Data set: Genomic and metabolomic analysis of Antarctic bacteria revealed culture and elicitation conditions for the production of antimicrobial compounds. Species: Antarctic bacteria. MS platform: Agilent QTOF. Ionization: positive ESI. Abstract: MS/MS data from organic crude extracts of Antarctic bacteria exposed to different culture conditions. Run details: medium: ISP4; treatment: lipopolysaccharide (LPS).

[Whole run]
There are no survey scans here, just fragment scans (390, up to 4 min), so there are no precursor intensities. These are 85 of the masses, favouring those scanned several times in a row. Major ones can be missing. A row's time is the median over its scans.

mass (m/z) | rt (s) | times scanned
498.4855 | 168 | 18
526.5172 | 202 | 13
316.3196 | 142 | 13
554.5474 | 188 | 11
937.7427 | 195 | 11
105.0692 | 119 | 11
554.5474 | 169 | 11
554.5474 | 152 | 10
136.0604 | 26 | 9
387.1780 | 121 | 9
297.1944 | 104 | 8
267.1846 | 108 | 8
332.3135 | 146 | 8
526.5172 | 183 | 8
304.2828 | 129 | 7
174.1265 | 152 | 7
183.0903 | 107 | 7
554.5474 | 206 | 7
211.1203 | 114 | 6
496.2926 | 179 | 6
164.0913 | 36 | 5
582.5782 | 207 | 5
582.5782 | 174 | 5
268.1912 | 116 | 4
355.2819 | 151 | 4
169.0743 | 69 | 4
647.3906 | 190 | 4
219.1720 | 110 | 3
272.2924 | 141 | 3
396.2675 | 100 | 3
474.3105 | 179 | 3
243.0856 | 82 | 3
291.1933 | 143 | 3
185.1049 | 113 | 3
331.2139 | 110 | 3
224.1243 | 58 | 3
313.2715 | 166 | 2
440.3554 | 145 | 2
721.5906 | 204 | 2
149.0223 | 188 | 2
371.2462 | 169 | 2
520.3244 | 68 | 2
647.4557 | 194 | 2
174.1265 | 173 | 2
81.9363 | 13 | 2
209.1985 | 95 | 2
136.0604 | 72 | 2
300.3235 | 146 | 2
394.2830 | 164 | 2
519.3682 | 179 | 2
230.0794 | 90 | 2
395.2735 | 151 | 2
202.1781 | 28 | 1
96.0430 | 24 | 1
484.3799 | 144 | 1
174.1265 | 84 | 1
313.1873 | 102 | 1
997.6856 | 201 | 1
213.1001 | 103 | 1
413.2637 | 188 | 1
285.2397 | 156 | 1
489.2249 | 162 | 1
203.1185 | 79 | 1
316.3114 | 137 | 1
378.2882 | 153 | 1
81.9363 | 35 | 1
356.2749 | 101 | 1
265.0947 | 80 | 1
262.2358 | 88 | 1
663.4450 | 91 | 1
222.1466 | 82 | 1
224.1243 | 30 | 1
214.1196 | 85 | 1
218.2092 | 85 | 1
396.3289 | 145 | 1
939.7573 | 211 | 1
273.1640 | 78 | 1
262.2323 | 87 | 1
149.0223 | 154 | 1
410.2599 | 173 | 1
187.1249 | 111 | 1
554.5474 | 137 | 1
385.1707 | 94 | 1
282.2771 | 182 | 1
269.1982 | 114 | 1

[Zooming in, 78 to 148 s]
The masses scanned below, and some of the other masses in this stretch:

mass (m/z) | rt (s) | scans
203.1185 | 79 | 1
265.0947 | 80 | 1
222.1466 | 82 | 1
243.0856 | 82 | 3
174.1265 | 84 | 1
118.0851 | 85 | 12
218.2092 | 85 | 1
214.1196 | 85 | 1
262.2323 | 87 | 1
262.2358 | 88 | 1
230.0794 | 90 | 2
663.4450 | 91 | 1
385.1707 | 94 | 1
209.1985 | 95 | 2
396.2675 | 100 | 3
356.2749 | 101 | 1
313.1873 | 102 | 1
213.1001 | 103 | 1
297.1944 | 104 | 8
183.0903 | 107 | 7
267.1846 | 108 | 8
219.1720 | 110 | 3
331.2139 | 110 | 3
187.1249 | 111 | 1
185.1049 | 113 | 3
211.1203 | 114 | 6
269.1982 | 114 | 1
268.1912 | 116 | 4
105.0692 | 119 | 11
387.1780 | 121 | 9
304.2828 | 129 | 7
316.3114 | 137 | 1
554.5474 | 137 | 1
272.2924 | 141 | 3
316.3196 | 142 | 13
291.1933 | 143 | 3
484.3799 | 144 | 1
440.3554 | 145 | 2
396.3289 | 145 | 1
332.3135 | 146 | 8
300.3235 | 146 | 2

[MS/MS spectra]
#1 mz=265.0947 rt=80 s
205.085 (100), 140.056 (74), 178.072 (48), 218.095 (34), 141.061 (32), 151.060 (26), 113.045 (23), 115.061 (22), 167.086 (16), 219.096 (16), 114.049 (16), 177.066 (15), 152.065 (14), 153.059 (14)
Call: C16H13N2O2+; most likely C16H12N2O2 as [M+H]+. No structure assigned. Much of the strong signal is not assigned to this ion.

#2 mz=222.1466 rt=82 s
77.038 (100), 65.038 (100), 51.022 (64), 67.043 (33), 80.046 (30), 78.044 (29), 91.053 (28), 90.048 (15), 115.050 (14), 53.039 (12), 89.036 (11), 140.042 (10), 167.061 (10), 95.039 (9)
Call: Best ion formula, uncertain: C13H20NO2+.
Fragment ions: 91.053 C7H7+; 77.038 C6H5+; 65.038 C5H5+; 53.039 C4H5+; 51.022 C4H3+

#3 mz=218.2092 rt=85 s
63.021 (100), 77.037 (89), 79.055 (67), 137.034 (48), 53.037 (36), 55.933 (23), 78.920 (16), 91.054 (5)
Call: Best ion formula, uncertain: C12H28NO2+. A better scan would help confirm this.

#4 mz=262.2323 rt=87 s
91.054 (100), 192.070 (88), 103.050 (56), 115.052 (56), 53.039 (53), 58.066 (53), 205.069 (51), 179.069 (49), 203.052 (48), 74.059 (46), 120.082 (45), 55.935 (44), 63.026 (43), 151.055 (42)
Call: By mass alone: 58.066 C3H8N+, 53.039 C4H5+.

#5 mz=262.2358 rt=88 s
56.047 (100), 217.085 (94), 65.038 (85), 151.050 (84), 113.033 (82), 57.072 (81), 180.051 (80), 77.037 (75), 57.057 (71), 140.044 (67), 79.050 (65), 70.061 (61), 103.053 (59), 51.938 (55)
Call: Ion formula C14H32NO3+; adduct and structure open. A better scan would help confirm this. Much of the strong signal is not assigned to this ion.

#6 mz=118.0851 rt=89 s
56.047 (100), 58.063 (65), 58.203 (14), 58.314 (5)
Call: Ion formula C5H12NO2+; adduct and structure open. A better scan would help confirm this. Much of the strong signal is not assigned to this ion.

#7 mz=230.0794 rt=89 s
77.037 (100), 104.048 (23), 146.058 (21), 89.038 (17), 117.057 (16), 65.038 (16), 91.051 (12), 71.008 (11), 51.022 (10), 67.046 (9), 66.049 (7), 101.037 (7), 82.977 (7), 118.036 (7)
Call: Best ion formula, uncertain: C13H12NO3+.
Fragment ions: 104.048 C7H6N+; 101.037 C8H5+; 89.038 C7H5+; 77.037 C6H5+; 65.038 C5H5+; 51.022 C4H3+

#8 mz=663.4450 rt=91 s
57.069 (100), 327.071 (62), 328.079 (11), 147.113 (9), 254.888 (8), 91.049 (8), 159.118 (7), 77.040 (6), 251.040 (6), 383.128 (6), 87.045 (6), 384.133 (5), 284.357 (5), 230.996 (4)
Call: C42H64O4P+; most likely C42H63O4P as [M+H]+. No structure assigned. A better scan would help confirm this.
Possible structures for C42H63O4P [M+H]+ (probability): Tris(2,4-di-tert-butylphenyl)phosphate, CC(C)(C)c1ccc(OP(=O)(Oc2ccc(C(C)(C)C)cc2C(C)(C)C)Oc2ccc(C(C)(C)C)cc2C(C)(C)C)c(C(C)(C)C)c1 0.20; tris[2-(2,4,4-trimethylpentan-2-yl)phenyl] phosphate, CC(C)(C)CC(C)(C)c1ccccc1OP(=O)(Oc1ccccc1C(C)(C)CC(C)(C)C)Oc1ccccc1C(C)(C)CC(C)(C)C 0.04; tris[4-(2,4,4-trimethylpentan-2-yl)phenyl] phosphate, CC(C)(C)CC(C)(C)c1ccc(OP(=O)(Oc2ccc(C(C)(C)CC(C)(C)C)cc2)Oc2ccc(C(C)(C)CC(C)(C)C)cc2)cc1 0.03; something else 0.73
Fragment ions: 57.069 C4H9+

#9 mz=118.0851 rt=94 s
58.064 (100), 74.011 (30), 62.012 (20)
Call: Ion formula C5H12NO2+; adduct and structure open.
Fragment ions: 58.064 C3H8N+

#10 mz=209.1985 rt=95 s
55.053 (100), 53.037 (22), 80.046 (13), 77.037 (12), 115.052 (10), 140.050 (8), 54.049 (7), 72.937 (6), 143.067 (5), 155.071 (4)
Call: Best ion formula, uncertain: C13H25N2+. A better scan would help confirm this.
Fragment ions: 77.037 C6H5+; 55.053 C4H7+

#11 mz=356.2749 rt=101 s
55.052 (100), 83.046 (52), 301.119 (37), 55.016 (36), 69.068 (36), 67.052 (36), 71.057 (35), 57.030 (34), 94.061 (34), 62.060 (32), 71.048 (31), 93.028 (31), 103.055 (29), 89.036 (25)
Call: Best ion formula, uncertain: C20H38NO4+. A better scan would help confirm this. Much of the strong signal is not assigned to this ion.

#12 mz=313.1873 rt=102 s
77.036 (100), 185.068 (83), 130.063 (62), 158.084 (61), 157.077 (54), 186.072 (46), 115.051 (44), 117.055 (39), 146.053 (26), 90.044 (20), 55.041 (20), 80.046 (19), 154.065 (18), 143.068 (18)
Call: Best ion formula, uncertain: C19H25N2O2+. A better scan would help confirm this. Much of the strong signal is not assigned to this ion.

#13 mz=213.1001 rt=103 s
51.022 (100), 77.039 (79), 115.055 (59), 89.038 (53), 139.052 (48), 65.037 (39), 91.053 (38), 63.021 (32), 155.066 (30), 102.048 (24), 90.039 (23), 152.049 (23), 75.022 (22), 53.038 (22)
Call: C13H13N2O+; most likely C13H12N2O as [M+H]+. No structure assigned. A better scan would help confirm this.
Possible structures for C13H12N2O [M+H]+ (probability): (4-phenyldiazenylphenyl)methanol, OCc1ccc(N=Nc2ccccc2)cc1 0.07; 2-methyl-4-phenyldiazenylphenol, Cc1cc(N=Nc2ccccc2)ccc1O 0.07; something else 0.86
Fragment ions: 152.049 C11H6N+; 115.055 C9H7+; 91.053 C7H7+; 89.038 C7H5+; 77.039 C6H5+; 65.037 C5H5+; 63.021 C5H3+; 53.038 C4H5+; 51.022 C4H3+

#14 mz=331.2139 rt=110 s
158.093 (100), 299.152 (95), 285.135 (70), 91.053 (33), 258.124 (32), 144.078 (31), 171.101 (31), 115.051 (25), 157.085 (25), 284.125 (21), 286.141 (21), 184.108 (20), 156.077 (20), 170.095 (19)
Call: Best ion formula, uncertain: C23H27N2+. A better scan would help confirm this. Much of the strong signal is not assigned to this ion.

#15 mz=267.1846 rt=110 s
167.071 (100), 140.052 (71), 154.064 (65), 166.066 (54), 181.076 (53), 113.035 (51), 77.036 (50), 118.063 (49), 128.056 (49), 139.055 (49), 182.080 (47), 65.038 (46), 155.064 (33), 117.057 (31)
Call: Likely calcium adduct ion: CaC14H29NO+.

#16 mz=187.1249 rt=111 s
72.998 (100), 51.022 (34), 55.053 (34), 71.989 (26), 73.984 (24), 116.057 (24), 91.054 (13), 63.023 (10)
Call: C9H19N2S+; most likely C9H18N2S as [M+H]+. No structure assigned. A better scan would help confirm this.
Fragment ions: 91.054 C7H7+; 71.989 C2H2NS+; 63.023 C5H3+; 55.053 C4H7+; 51.022 C4H3+

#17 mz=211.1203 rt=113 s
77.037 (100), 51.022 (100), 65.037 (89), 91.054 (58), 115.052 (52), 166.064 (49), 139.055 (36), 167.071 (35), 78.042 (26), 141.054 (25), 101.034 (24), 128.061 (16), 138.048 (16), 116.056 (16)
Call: C14H15N2+; most likely C14H14N2 as [M+H]+. No structure assigned.
Possible structures for C14H14N2 [M+H]+ (probability): N,N-diphenylaziridin-1-amine, c1ccc(N(c2ccccc2)N2CC2)cc1 0.07; 2-ethenyl-1,1-diphenylhydrazine, C=CNN(c1ccccc1)c1ccccc1 0.05; something else 0.88
Fragment ions: 166.064 C12H8N+; 139.055 C11H7+; 91.054 C7H7+; 77.037 C6H5+; 65.037 C5H5+; 51.022 C4H3+

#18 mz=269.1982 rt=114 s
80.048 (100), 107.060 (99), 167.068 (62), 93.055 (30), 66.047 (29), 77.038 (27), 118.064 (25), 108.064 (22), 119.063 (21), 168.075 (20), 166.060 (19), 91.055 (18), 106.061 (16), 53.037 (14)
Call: C18H25N2+; most likely C18H24N2 as [M+H]+. No structure assigned. A better scan would help confirm this.
Possible structures for C18H24N2 [M+H]+ (probability): 6PPD, CC(C)CC(C)Nc1ccc(Nc2ccccc2)cc1 0.22; 4-N-hexan-2-yl-1-N-phenylbenzene-1,4-diamine, CCCCC(C)Nc1ccc(Nc2ccccc2)cc1 0.11; something else 0.67
Fragment ions: 118.064 C8H8N+; 107.060 C6H7N2+; 91.055 C7H7+; 80.048 C5H6N+; 77.038 C6H5+; 53.037 C4H5+

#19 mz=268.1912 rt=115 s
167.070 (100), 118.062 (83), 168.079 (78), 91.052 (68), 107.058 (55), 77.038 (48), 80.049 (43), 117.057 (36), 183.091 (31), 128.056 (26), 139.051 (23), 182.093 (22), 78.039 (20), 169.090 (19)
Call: By mass alone: 80.049 C5H6N+. Tentative formulas, best first: C15H26NO3+ 0.42.

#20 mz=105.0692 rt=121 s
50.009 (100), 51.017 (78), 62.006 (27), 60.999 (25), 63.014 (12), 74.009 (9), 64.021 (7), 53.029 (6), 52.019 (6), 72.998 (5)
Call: Ion formula C8H9+; adduct and structure open. Much of the strong signal is not assigned to this ion.

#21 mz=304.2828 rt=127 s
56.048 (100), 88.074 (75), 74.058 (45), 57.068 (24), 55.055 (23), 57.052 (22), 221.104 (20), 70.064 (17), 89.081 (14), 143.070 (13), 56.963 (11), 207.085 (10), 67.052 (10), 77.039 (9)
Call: C17H38NO3+; most likely C17H37NO3 as [M+H]+. No structure assigned.
Possible structures for C17H37NO3 [M+H]+ (probability): N,N-bis(2-hydroxyethyl)tridecan-1-amine oxide, CCCCCCCCCCCCC[N+]([O-])(CCO)CCO 0.12; CCCCCCCCCCCC[N+]([O-])(CCO)CCCO (in silico) 0.03; something else 0.85
Fragment ions: 88.074 C4H10NO+; 77.039 C6H5+; 70.064 C4H8N+; 57.068 C4H9+; 56.048 C3H6N+; 55.055 C4H7+

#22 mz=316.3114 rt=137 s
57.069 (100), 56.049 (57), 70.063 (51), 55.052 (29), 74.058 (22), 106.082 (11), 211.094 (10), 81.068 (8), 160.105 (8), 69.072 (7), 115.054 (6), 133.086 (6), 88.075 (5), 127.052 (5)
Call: By mass alone: 115.054 C9H7+, 88.075 C4H10NO+, 74.058 C3H8NO+, 70.063 C4H8N+, 57.069 C4H9+, 56.049 C3H6N+.

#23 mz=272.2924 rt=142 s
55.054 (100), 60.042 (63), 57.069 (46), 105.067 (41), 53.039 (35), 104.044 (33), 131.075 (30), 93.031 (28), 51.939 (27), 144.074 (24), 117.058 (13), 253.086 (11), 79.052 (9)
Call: Best ion formula, uncertain: C17H38NO+. A better scan would help confirm this. Much of the strong signal is not assigned to this ion.

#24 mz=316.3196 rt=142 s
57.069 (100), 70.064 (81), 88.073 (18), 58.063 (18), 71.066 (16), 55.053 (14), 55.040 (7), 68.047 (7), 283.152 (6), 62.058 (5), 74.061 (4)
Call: [M+H]+ of C19H41NO2; a weak lead is 2-[2-hydroxyethyl(pentadecyl)amino]ethanol, CCCCCCCCCCCCCCCN(CCO)CCO or something close to it. Likely class: Organonitrogen compounds.
Fragment ions: 74.061 C3H8NO+; 70.064 C4H8N+; 62.058 C2H8NO+; 58.063 C3H8N+; 57.069 C4H9+; 55.053 C4H7+

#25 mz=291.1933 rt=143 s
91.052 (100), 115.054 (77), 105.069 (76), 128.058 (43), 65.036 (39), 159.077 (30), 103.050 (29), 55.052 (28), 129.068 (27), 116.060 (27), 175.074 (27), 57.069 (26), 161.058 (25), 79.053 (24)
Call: Best ion formula, uncertain: C18H27O3+.

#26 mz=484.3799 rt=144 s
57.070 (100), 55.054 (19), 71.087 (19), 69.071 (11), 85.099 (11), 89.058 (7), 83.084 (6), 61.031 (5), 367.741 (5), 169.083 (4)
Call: C24H54NO8+; most likely C24H50O8 as [M+NH4]+. No structure assigned.
Possible structures for C24H50O8 [M+NH4]+ (probability): CCCCCCCCCCOCCOCCOCCOCCOCCOCCOCCO 0.50; CC(C)CCCCCCCOCCOCCOCCOCCOCCOCCOCCO 0.05; CCCCCCCCOCCOCCOCCOCCOCCOCCOCCOCC 0.04; something else 0.41
Fragment ions: 89.058 C4H9O2+; 83.084 C6H11+; 71.087 C5H11+; 69.071 C5H9+; 57.070 C4H9+; 55.054 C4H7+

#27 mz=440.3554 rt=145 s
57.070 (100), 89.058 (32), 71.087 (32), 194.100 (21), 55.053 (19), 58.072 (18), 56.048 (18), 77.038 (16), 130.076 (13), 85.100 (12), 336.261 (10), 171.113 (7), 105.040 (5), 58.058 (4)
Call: Best ion formula, uncertain: C22H50NO7+.
Fragment ions: 194.100 C7H16NO5+; 89.058 C4H9O2+; 85.100 C6H13+; 77.038 C6H5+; 57.070 C4H9+; 55.053 C4H7+

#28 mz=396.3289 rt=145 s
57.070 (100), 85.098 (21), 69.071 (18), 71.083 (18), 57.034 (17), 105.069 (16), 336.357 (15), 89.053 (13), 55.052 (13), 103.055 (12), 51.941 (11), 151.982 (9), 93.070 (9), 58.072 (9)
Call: C20H46NO6+; most likely C20H42O6 as [M+NH4]+. No structure assigned. Likely class: Organooxygen compounds. A better scan would help confirm this.
Fragment ions: 105.069 C8H9+; 103.055 C8H7+; 93.070 C7H9+; 69.071 C5H9+; 57.070 C4H9+; 57.034 C3H5O+

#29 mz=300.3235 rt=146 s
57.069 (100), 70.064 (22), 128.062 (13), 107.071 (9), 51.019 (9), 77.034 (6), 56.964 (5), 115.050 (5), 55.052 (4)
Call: Best ion formula, uncertain: C19H42NO+. A better scan would help confirm this.
Fragment ions: 70.064 C4H8N+; 57.069 C4H9+

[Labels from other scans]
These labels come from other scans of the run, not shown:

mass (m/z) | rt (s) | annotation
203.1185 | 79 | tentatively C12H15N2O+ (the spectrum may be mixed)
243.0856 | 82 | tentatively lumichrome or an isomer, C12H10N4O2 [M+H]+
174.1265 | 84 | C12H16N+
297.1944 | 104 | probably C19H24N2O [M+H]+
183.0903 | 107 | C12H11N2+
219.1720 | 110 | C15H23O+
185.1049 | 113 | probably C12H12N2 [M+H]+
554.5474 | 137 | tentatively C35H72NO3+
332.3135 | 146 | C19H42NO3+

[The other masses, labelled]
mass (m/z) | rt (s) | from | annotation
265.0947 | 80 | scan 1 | probably C16H12N2O2 [M+H]+ (the spectrum may be mixed)
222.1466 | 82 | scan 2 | tentatively C13H20NO2+
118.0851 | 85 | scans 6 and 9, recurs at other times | probably C5H12NO2+ (the spectrum may be mixed) (perhaps background, or a peak's tail)
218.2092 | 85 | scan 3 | tentatively C12H28NO2+
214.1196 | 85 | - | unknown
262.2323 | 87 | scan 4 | unknown
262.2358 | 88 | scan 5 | probably C14H32NO3+ (the spectrum may be mixed)
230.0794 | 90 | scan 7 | tentatively C13H12NO3+
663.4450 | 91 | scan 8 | probably C42H63O4P [M+H]+
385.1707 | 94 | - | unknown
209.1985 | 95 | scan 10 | tentatively C13H25N2+
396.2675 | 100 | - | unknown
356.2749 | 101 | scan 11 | tentatively C20H38NO4+ (the spectrum may be mixed)
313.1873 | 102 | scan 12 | tentatively C19H25N2O2+ (the spectrum may be mixed)
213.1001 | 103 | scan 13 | probably C13H12N2O [M+H]+
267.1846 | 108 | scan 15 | probably a calcium adduct ion
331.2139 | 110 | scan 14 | tentatively C23H27N2+ (the spectrum may be mixed)
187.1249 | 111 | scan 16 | probably C9H18N2S [M+H]+
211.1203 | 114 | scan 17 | probably C14H14N2 [M+H]+
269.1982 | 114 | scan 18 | probably C18H24N2 [M+H]+
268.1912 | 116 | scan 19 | unknown
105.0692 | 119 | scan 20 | probably C8H9+ (the spectrum may be mixed)
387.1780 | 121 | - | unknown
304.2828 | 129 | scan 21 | probably C17H37NO3 [M+H]+
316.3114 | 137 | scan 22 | unknown
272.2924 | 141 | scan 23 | tentatively C17H38NO+ (the spectrum may be mixed)
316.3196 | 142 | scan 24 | tentatively 2-[2-hydroxyethyl(pentadecyl)amino]ethanol or an isomer, C19H41NO2 [M+H]+, usually a lab contaminant
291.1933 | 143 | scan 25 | tentatively C18H27O3+
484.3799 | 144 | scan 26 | probably C24H50O8 [M+NH4]+
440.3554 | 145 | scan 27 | tentatively C22H50NO7+
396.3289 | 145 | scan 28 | probably C20H42O6 [M+NH4]+
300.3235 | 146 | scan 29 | tentatively C19H42NO+